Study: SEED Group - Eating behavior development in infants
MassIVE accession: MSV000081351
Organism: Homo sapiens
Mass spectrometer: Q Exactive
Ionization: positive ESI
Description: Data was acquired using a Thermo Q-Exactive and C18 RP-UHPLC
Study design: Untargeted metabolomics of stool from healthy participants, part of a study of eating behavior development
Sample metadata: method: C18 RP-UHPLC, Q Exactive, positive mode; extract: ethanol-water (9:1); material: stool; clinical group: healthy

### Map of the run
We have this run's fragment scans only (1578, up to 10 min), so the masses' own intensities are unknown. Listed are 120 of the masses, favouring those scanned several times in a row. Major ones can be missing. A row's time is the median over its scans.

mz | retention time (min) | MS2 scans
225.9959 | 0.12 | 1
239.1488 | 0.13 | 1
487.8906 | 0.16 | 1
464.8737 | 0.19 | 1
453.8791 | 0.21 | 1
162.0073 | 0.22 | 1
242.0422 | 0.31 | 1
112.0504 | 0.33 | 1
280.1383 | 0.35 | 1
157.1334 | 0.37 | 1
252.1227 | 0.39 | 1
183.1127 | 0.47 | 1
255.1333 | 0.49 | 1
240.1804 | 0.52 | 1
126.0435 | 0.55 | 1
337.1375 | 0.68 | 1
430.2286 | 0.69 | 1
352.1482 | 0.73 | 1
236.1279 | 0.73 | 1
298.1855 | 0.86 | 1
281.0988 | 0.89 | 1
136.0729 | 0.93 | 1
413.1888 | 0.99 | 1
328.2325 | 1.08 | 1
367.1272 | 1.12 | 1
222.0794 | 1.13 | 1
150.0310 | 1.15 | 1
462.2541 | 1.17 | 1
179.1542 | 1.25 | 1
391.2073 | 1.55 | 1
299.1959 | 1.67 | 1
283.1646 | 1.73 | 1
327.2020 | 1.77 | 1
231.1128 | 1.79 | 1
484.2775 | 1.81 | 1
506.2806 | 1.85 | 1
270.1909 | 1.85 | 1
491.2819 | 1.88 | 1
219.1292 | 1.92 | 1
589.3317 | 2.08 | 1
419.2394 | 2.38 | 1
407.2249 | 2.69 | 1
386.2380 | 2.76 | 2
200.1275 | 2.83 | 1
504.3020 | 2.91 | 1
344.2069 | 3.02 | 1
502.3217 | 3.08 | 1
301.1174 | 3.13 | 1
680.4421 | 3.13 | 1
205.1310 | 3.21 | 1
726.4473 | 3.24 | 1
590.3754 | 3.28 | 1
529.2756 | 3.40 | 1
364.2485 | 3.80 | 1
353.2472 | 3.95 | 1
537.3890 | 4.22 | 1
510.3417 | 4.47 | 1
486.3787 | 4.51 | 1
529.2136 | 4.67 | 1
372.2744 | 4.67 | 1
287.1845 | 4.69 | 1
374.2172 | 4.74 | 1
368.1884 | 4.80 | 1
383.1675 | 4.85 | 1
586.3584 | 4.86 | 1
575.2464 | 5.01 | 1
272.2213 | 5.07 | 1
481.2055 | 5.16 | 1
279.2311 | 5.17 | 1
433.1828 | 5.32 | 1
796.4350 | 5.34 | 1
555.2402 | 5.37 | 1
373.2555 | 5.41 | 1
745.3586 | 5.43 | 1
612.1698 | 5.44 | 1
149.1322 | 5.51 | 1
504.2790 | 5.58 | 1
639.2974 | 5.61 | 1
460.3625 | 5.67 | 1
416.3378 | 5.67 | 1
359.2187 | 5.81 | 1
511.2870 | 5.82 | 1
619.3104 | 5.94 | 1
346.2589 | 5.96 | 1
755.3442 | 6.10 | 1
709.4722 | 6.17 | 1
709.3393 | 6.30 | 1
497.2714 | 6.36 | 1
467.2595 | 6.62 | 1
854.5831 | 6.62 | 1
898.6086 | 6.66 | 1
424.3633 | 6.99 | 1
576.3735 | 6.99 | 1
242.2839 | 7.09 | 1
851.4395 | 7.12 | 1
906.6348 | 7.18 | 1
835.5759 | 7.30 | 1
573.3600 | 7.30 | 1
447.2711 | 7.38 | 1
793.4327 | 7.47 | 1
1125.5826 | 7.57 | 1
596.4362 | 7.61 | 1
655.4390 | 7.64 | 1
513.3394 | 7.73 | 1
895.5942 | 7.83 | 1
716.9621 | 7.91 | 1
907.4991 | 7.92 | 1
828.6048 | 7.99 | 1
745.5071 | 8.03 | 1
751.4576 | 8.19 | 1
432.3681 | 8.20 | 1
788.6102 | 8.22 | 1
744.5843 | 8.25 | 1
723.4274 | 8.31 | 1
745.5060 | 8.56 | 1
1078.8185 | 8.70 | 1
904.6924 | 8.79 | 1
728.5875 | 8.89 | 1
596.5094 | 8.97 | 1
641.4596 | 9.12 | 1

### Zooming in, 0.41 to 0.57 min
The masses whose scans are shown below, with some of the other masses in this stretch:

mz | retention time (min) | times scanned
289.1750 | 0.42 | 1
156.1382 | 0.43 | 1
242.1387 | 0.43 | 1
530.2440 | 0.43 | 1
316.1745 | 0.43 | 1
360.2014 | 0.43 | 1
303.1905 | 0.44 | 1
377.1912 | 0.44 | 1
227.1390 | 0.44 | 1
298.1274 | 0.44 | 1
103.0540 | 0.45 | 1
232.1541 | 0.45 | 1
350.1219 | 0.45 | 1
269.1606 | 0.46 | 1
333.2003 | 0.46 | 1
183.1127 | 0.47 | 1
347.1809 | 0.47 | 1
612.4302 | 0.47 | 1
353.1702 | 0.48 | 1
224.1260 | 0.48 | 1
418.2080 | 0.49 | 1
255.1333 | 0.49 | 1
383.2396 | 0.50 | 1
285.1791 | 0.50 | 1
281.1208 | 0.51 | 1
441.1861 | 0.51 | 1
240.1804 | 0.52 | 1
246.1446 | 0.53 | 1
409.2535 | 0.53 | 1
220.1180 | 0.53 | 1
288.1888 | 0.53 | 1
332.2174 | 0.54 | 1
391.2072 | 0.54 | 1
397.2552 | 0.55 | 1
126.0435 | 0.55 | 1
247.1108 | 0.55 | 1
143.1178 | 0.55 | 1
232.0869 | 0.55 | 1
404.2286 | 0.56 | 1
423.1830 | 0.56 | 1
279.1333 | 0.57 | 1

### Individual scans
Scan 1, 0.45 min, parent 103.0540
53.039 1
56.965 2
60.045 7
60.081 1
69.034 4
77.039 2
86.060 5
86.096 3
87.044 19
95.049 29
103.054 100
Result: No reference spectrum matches. Formula: undetermined. By mass alone: 77.039 C6H5+.

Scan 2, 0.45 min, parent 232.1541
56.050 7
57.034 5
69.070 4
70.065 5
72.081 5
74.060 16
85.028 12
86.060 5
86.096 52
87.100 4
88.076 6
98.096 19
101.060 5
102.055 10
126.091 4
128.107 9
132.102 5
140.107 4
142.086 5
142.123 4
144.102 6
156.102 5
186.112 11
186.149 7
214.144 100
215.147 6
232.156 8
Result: The ion is C11H22NO4+. (p = 1.00).
Peaks:
- 232.156 precursor
- 214.144 C11H20NO3+ (loss of H2O)
- 186.149 C10H20NO2+ (loss of CH2O2)
- 186.112 C9H16NO3+ (loss of C2H6O)
- 156.102 C8H14NO2+ (loss of C3H8O2)
- 144.102 C7H14NO2+ (loss of C4H8O2)
- 142.123 C8H16NO+ (loss of C3H6O3)
- 142.086 C7H12NO2+ (loss of C4H10O2)
- 140.107 C8H14NO+ (loss of C3H8O3)
- 132.102 C6H14NO2+
- 128.107 C7H14NO+
- 126.091 C7H12NO+
- 102.055 C4H8NO2+
- 101.060 C5H9O2+
- 98.096 C6H12N+
- 88.076 C4H10NO+
- 86.096 C5H12N+
- 86.060 C4H8NO+
- 85.028 C4H5O2+
- 74.060 C3H8NO+
- 72.081 C4H10N+
- 70.065 C4H8N+
- 69.070 C5H9+
- 57.034 C3H5O+
- 56.050 C3H6N+

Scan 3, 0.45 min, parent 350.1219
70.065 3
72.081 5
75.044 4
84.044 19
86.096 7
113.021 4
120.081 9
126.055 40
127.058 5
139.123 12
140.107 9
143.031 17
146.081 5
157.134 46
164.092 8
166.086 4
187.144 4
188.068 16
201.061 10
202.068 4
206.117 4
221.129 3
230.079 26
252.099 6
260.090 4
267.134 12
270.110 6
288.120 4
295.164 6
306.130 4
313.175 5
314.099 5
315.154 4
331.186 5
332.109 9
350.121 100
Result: Tentative composition C15H21NNaO7+. A better scan would help confirm this. (p = 0.67).
Peaks:
- 350.121 precursor
- 332.109 C15H19NNaO6+ (loss of H2O)
- 306.130 C14H21NNaO5+ (loss of CO2)
- 288.120 C14H19NNaO4+ (loss of CH2O3)
- 270.110 C14H17NNaO3+ (loss of CH4O4)
- 260.090 C12H15NNaO4+ (loss of C3H6O3)
- 230.079 C11H13NNaO3+
- 206.117 C12H16NO2+
- 202.068 C6H13NNaO5+
- 188.068 C9H11NNaO2+
- 166.086 C9H12NO2+
- 164.092 C6H14NO4+
- 146.081 C6H12NO3+
- 143.031 C4H8NaO4+
- 140.107 C8H14NO+
- 126.055 C6H8NO2+
- 120.081 C8H10N+
- 113.021 C3H6NaO3+
- 86.096 C5H12N+
- 84.044 C4H6NO+
- 75.044 C3H7O2+
- 72.081 C4H10N+
- 70.065 C4H8N+

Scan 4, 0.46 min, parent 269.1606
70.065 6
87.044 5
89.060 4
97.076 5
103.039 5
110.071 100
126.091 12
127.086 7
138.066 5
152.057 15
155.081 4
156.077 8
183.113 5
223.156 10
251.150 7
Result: Level 3: C12H20N4O3 | [M+H]+ | Histidinyl-Isoleucine or isomer | CCC(C)C(NC(=O)C(N)Cc1c[nH]cn1)C(=O)O Could also be Histidinyl-Leucine (CC(C)CC(NC(=O)C(N)Cc1c[nH]cn1)C(=O)O).
Peaks:
- 251.150 C12H19N4O2+ (loss of H2O)
- 223.156 C11H19N4O+ (loss of CH2O2)
- 156.077 C6H10N3O2+
- 138.066 C6H8N3O+
- 110.071 C5H8N3+
- 103.039 C4H7O3+
- 70.065 C4H8N+

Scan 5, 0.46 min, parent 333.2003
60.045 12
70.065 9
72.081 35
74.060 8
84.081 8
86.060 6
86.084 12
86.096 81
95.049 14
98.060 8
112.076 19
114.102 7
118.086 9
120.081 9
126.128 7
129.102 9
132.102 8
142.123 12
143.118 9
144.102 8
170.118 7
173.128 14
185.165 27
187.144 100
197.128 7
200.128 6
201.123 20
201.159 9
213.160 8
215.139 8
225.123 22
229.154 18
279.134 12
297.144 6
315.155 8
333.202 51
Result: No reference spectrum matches. Tentative formulas, best first: C15H29N2O6+, score 0.12. By mass alone: 170.118 C9H16NO2+, 144.102 C7H14NO2+, 143.118 C7H15N2O+, 142.123 C8H16NO+, 132.102 C6H14NO2+, 129.102 C6H13N2O+, 126.128 C8H16N+, 120.081 C8H10N+, 118.086 C5H12NO2+, 114.102 C5H12N3+, 112.076 C6H10NO+, 98.060 C5H8NO+, 95.049 C6H7O+, 86.096 C5H12N+, 86.060 C4H8NO+, 84.081 C5H10N+, 74.060 C3H8NO+, 72.081 C4H10N+, 70.065 C4H8N+, 60.045 C2H6NO+. Possible markers: 86.096 (leucine or isoleucine immonium).

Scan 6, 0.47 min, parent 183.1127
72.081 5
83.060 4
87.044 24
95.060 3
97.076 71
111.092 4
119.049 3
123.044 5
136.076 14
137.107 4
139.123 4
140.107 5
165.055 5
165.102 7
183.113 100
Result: The ion is C9H15N2O2+. (p = 0.98).
Peaks:
- 183.113 precursor
- 165.102 C9H13N2O+ (loss of H2O)
- 140.107 C8H14NO+ (loss of HNCO)
- 139.123 C8H15N2+ (loss of CO2)
- 137.107 C8H13N2+ (loss of CH2O2)
- 136.076 C8H10NO+ (loss of CH5NO)
- 123.044 C7H7O2+ (loss of C2H8N2)
- 119.049 C8H7O+
- 111.092 C6H11N2+ (loss of C3H4O2)
- 97.076 C5H9N2+ (loss of C4H6O2)
- 95.060 C5H7N2+ (loss of C4H8O2)
- 87.044 C4H7O2+ (loss of C5H8N2)
- 83.060 C4H7N2+
- 72.081 C4H10N+

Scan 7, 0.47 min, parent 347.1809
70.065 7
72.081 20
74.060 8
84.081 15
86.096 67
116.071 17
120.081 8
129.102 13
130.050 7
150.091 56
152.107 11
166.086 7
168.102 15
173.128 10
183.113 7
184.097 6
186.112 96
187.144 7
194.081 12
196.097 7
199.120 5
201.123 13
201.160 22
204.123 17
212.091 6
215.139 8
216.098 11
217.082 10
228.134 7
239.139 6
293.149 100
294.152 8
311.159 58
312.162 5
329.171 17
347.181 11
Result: Likely formula C15H26N2O7 ([M+H]+, ion C15H27N2O7+). (p = 0.74).
Peaks:
- 347.181 precursor
- 329.171 C15H25N2O6+ (loss of H2O)
- 311.159 C15H23N2O5+ (loss of 2 H2O)
- 293.149 C15H21N2O4+ (loss of 3 H2O)
- 239.139 C12H19N2O3+
- 217.082 C8H13N2O5+
- 215.139 C10H19N2O3+
- 212.091 C10H14NO4+
- 204.123 C9H18NO4+
- 201.160 C10H21N2O2+
- 201.123 C9H17N2O3+
- 196.097 C10H14NO3+
- 187.144 C9H19N2O2+
- 186.112 C9H16NO3+
- 184.097 C9H14NO3+
- 183.113 C9H15N2O2+
- 173.128 C8H17N2O2+
- 168.102 C9H14NO2+
- 166.086 C9H12NO2+
- 152.107 C9H14NO+
- 150.091 C9H12NO+
- 130.050 C5H8NO3+
- 129.102 C6H13N2O+
- 120.081 C8H10N+
- 116.071 C5H10NO2+
- 86.096 C5H12N+
- 84.081 C5H10N+
- 74.060 C3H8NO+
- 72.081 C4H10N+
- 70.065 C4H8N+

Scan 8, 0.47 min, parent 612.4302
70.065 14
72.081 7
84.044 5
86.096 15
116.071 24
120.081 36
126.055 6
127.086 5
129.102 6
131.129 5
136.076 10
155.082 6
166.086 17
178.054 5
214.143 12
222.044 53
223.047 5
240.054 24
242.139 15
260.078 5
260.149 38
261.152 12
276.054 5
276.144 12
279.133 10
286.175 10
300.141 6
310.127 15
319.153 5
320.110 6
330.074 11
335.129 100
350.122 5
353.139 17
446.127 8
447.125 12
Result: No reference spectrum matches. Formula: undetermined. By mass alone: 155.082 C7H11N2O2+, 136.076 C8H10NO+, 131.129 C5H15N4+, 126.055 C6H8NO2+, 120.081 C8H10N+, 116.071 C5H10NO2+, 86.096 C5H12N+, 72.081 C4H10N+, 70.065 C4H8N+. Possible markers: 120.081 (phenylalanine immonium), 86.096 (leucine or isoleucine immonium).

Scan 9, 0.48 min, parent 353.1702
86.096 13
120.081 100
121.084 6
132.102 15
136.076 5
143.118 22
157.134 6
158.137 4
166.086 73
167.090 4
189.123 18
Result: Likely formula C17H24N2O6 ([M+H]+, ion C17H25N2O6+). (p = 0.89).
Peaks:
- 189.123 C8H17N2O3+
- 166.086 C9H12NO2+
- 157.134 C8H17N2O+
- 143.118 C7H15N2O+
- 136.076 C8H10NO+
- 132.102 C6H14NO2+
- 120.081 C8H10N+
- 86.096 C5H12N+

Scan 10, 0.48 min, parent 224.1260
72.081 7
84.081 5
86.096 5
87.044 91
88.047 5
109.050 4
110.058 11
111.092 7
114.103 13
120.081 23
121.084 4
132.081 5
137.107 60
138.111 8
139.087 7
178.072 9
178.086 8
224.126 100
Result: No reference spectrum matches. Formula: undetermined. By mass alone: 114.103 C5H12N3+, 87.044 C4H7O2+, 86.096 C5H12N+, 84.081 C5H10N+, 72.081 C4H10N+.

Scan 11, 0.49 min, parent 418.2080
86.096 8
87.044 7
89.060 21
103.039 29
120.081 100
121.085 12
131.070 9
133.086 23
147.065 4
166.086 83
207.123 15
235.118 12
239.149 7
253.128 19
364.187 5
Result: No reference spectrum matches. Tentative formulas, best first: C19H32NO9+, score 0.19. By mass alone: 131.070 C6H11O3+, 120.081 C8H10N+, 103.039 C4H7O3+, 89.060 C4H9O2+, 87.044 C4H7O2+, 86.096 C5H12N+. Possible markers: 120.081 (phenylalanine immonium), 89.060 (polyethylene glycol unit).

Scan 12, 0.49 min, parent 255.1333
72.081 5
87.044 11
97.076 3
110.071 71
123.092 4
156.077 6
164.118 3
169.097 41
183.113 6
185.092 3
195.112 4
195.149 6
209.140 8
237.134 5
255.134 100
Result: Tentative composition C12H19N2O4+. A better scan would help confirm this.

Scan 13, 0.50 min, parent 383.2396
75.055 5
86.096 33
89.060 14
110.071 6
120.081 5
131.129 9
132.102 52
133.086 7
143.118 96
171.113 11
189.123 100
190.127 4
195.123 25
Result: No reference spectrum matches. Tentative formulas, best first: C17H31N6O4+, score 0.10. By mass alone: 171.113 C8H15N2O2+, 143.118 C7H15N2O+, 132.102 C6H14NO2+, 131.129 C5H15N4+, 120.081 C8H10N+, 110.071 C5H8N3+, 89.060 C4H9O2+, 86.096 C5H12N+, 75.055 C2H7N2O+. Possible markers: 86.096 (leucine or isoleucine immonium).

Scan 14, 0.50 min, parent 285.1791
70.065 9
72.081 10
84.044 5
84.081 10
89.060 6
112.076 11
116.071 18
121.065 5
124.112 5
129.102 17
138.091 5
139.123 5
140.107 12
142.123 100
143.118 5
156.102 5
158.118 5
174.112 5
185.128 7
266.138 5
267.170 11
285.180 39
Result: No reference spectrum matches. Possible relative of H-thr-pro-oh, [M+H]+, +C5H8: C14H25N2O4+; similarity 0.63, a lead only. Formula: undetermined. Neutral losses: H2O to 267.170. By mass alone: 174.112 C8H16NO3+, 142.123 C8H16NO+, 140.107 C8H14NO+, 139.123 C8H15N2+, 129.102 C6H13N2O+, 121.065 C8H9O+, 116.071 C5H10NO2+, 112.076 C6H10NO+, 89.060 C4H9O2+, 84.081 C5H10N+, 72.081 C4H10N+, 70.065 C4H8N+.

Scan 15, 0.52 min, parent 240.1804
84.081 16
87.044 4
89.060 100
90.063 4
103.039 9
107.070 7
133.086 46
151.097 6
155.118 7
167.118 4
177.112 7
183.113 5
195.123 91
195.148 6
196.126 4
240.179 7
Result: Likely 3,6,9,12-Tetraoxatetradecan-1-ol, CCOCCOCCOCCOCCO (C10H22O5, [M+NH4]+). (p = 0.70).
Peaks:
- 240.179 precursor
- 195.123 C8H19O5+ (loss of C2H7N)
- 177.112 C8H17O4+
- 151.097 C6H15O4+ (loss of C4H11NO)
- 107.070 C4H11O3+
- 103.039 C4H7O3+
- 89.060 C4H9O2+
- 87.044 C4H7O2+
Ranked candidates for C10H22O5 [M+NH4]+:
- 3,6,9,12-Tetraoxatetradecan-1-ol, CCOCCOCCOCCOCCO (70%)
- something else (30%)

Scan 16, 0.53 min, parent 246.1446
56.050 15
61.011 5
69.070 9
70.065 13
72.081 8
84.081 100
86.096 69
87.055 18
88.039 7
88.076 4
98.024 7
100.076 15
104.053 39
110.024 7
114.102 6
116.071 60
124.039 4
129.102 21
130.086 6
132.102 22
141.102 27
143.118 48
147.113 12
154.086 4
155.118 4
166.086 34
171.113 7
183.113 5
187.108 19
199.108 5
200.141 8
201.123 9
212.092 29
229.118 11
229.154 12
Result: Likely formula C10H19N3O4 ([M+H]+, ion C10H20N3O4+). (p = 1.00).
Peaks:
- 229.118 C10H17N2O4+ (loss of NH3)
- 201.123 C9H17N2O3+ (loss of CH3NO)
- 199.108 C9H15N2O3+ (loss of CH5NO)
- 187.108 C8H15N2O3+ (loss of C2H5NO)
- 183.113 C9H15N2O2+ (loss of CH5NO2)
- 171.113 C8H15N2O2+ (loss of C2H5NO2)
- 166.086 C9H12NO2+
- 155.118 C8H15N2O+ (loss of C2H5NO3)
- 154.086 C8H12NO2+ (loss of C2H8N2O2)
- 147.113 C6H15N2O2+ (loss of C4H5NO2)
- 143.118 C7H15N2O+
- 141.102 C7H13N2O+
- 132.102 C6H14NO2+
- 130.086 C6H12NO2+
- 129.102 C6H13N2O+
- 124.039 C6H6NO2+
- 116.071 C5H10NO2+
- 114.102 C5H12N3+
- 110.024 C5H4NO2+
- 100.076 C5H10NO+
- 98.024 C4H4NO2+
- 88.076 C4H10NO+
- 88.039 C3H6NO2+
- 87.055 C3H7N2O+
- 86.096 C5H12N+
- 84.081 C5H10N+
- 72.081 C4H10N+
- 70.065 C4H8N+
- 69.070 C5H9+
- 56.050 C3H6N+
Ranked candidates for C10H19N3O4 [M+H]+:
- Asn-Leu, CC(C)CC(NC(=O)C(N)CC(N)=O)C(=O)O (8%)
- Asparaginyl-Isoleucine, CCC(C)C(NC(=O)C(N)CC(N)=O)C(=O)O (4%)
- something else (88%)

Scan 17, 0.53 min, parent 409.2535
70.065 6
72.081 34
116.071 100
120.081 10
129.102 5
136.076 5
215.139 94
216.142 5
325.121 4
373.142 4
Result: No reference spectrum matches. Tentative formulas, best first: C18H37N2O8+, score 0.18. By mass alone: 136.076 C8H10NO+, 120.081 C8H10N+, 116.071 C5H10NO2+, 72.081 C4H10N+, 70.065 C4H8N+.

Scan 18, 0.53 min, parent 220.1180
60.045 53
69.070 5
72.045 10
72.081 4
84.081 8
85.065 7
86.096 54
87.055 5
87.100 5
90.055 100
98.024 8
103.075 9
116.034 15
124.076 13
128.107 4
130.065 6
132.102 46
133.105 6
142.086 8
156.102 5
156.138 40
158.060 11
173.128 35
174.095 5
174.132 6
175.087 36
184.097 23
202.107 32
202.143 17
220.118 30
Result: Likely pantothenic acid, CC(C)(CO)C(O)C(=O)NCCC(=O)O (C9H17NO5, [M+H]+). (p = 0.81).
Peaks:
- 220.118 precursor
- 202.107 C9H16NO4+ (loss of H2O)
- 184.097 C9H14NO3+ (loss of 2 H2O)
- 156.102 C8H14NO2+ (loss of CH2O2 + H2O)
- 142.086 C7H12NO2+ (loss of C2H6O3)
- 132.102 C6H14NO2+ (loss of C3H4O3)
- 130.065 C9H8N+
- 128.107 C7H14NO+ (loss of C2H4O4)
- 124.076 C7H10NO+
- 116.034 C4H6NO3+
- 103.075 C5H11O2+
- 98.024 C4H4NO2+
- 90.055 C3H8NO2+
- 86.096 C5H12N+
- 85.065 C5H9O+
- 84.081 C5H10N+
- 72.081 C4H10N+
- 72.045 C3H6NO+
- 69.070 C5H9+
- 60.045 C2H6NO+
Ranked candidates for C9H17NO5 [M+H]+:
- pantothenic acid, CC(C)(CO)C(O)C(=O)NCCC(=O)O (81%)
- something else (19%)

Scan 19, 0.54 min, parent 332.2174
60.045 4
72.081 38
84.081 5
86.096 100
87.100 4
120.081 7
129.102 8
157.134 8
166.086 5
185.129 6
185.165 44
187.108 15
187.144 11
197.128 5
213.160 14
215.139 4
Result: Likely formula C15H29N3O5 ([M+H]+, ion C15H30N3O5+). (p = 0.95).
Peaks:
- 215.139 C10H19N2O3+
- 213.160 C11H21N2O2+
- 197.128 C10H17N2O2+
- 187.144 C9H19N2O2+
- 187.108 C8H15N2O3+
- 185.165 C10H21N2O+
- 185.129 C9H17N2O2+
- 166.086 C9H12NO2+
- 157.134 C8H17N2O+
- 129.102 C6H13N2O+
- 120.081 C8H10N+
- 86.096 C5H12N+
- 84.081 C5H10N+
- 72.081 C4H10N+
- 60.045 C2H6NO+
Ranked candidates for C15H29N3O5 [M+H]+:
- Leu-Val-Thr, CC(C)CC(N)C(=O)NC(C(=O)NC(C(=O)O)C(C)O)C(C)C (8%)
- Ile-Val-Thr, CCC(C)C(N)C(=O)NC(C(=O)NC(C(=O)O)C(C)O)C(C)C (3%)
- something else (89%)

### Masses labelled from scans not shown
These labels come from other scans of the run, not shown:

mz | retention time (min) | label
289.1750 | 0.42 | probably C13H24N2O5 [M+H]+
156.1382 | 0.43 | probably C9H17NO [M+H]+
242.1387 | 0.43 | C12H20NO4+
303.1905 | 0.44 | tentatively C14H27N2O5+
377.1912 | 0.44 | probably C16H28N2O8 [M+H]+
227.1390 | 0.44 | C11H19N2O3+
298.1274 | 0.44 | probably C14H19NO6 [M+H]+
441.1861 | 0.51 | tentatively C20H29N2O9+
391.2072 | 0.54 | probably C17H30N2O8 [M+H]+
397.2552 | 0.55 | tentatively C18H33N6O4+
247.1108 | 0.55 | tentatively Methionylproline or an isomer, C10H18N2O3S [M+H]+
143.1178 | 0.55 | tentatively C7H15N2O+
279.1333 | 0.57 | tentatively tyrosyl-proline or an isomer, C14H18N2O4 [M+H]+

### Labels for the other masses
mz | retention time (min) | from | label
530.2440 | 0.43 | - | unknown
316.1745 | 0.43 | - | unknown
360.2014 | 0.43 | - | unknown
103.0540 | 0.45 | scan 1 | unknown
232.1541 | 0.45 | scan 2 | C11H22NO4+
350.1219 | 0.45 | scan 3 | tentatively C15H21NNaO7+
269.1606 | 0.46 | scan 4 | tentatively Histidinyl-Isoleucine or an isomer, C12H20N4O3 [M+H]+
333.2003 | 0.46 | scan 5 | unknown
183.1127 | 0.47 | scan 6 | C9H15N2O2+
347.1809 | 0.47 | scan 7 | probably C15H26N2O7 [M+H]+
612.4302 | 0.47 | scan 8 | unknown
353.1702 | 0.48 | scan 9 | probably C17H24N2O6 [M+H]+
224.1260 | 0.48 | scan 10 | unknown
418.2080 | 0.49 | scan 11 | unknown
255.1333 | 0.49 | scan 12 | tentatively C12H19N2O4+
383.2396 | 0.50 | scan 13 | unknown
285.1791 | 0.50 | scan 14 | unknown
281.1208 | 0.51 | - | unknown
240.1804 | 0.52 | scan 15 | likely 3,6,9,12-Tetraoxatetradecan-1-ol, C10H22O5 [M+NH4]+, usually a lab contaminant
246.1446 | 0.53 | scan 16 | probably C10H19N3O4 [M+H]+
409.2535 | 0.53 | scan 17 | unknown
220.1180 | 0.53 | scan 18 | likely pantothenic acid, C9H17NO5 [M+H]+
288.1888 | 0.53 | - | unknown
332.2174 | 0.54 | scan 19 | probably C15H29N3O5 [M+H]+
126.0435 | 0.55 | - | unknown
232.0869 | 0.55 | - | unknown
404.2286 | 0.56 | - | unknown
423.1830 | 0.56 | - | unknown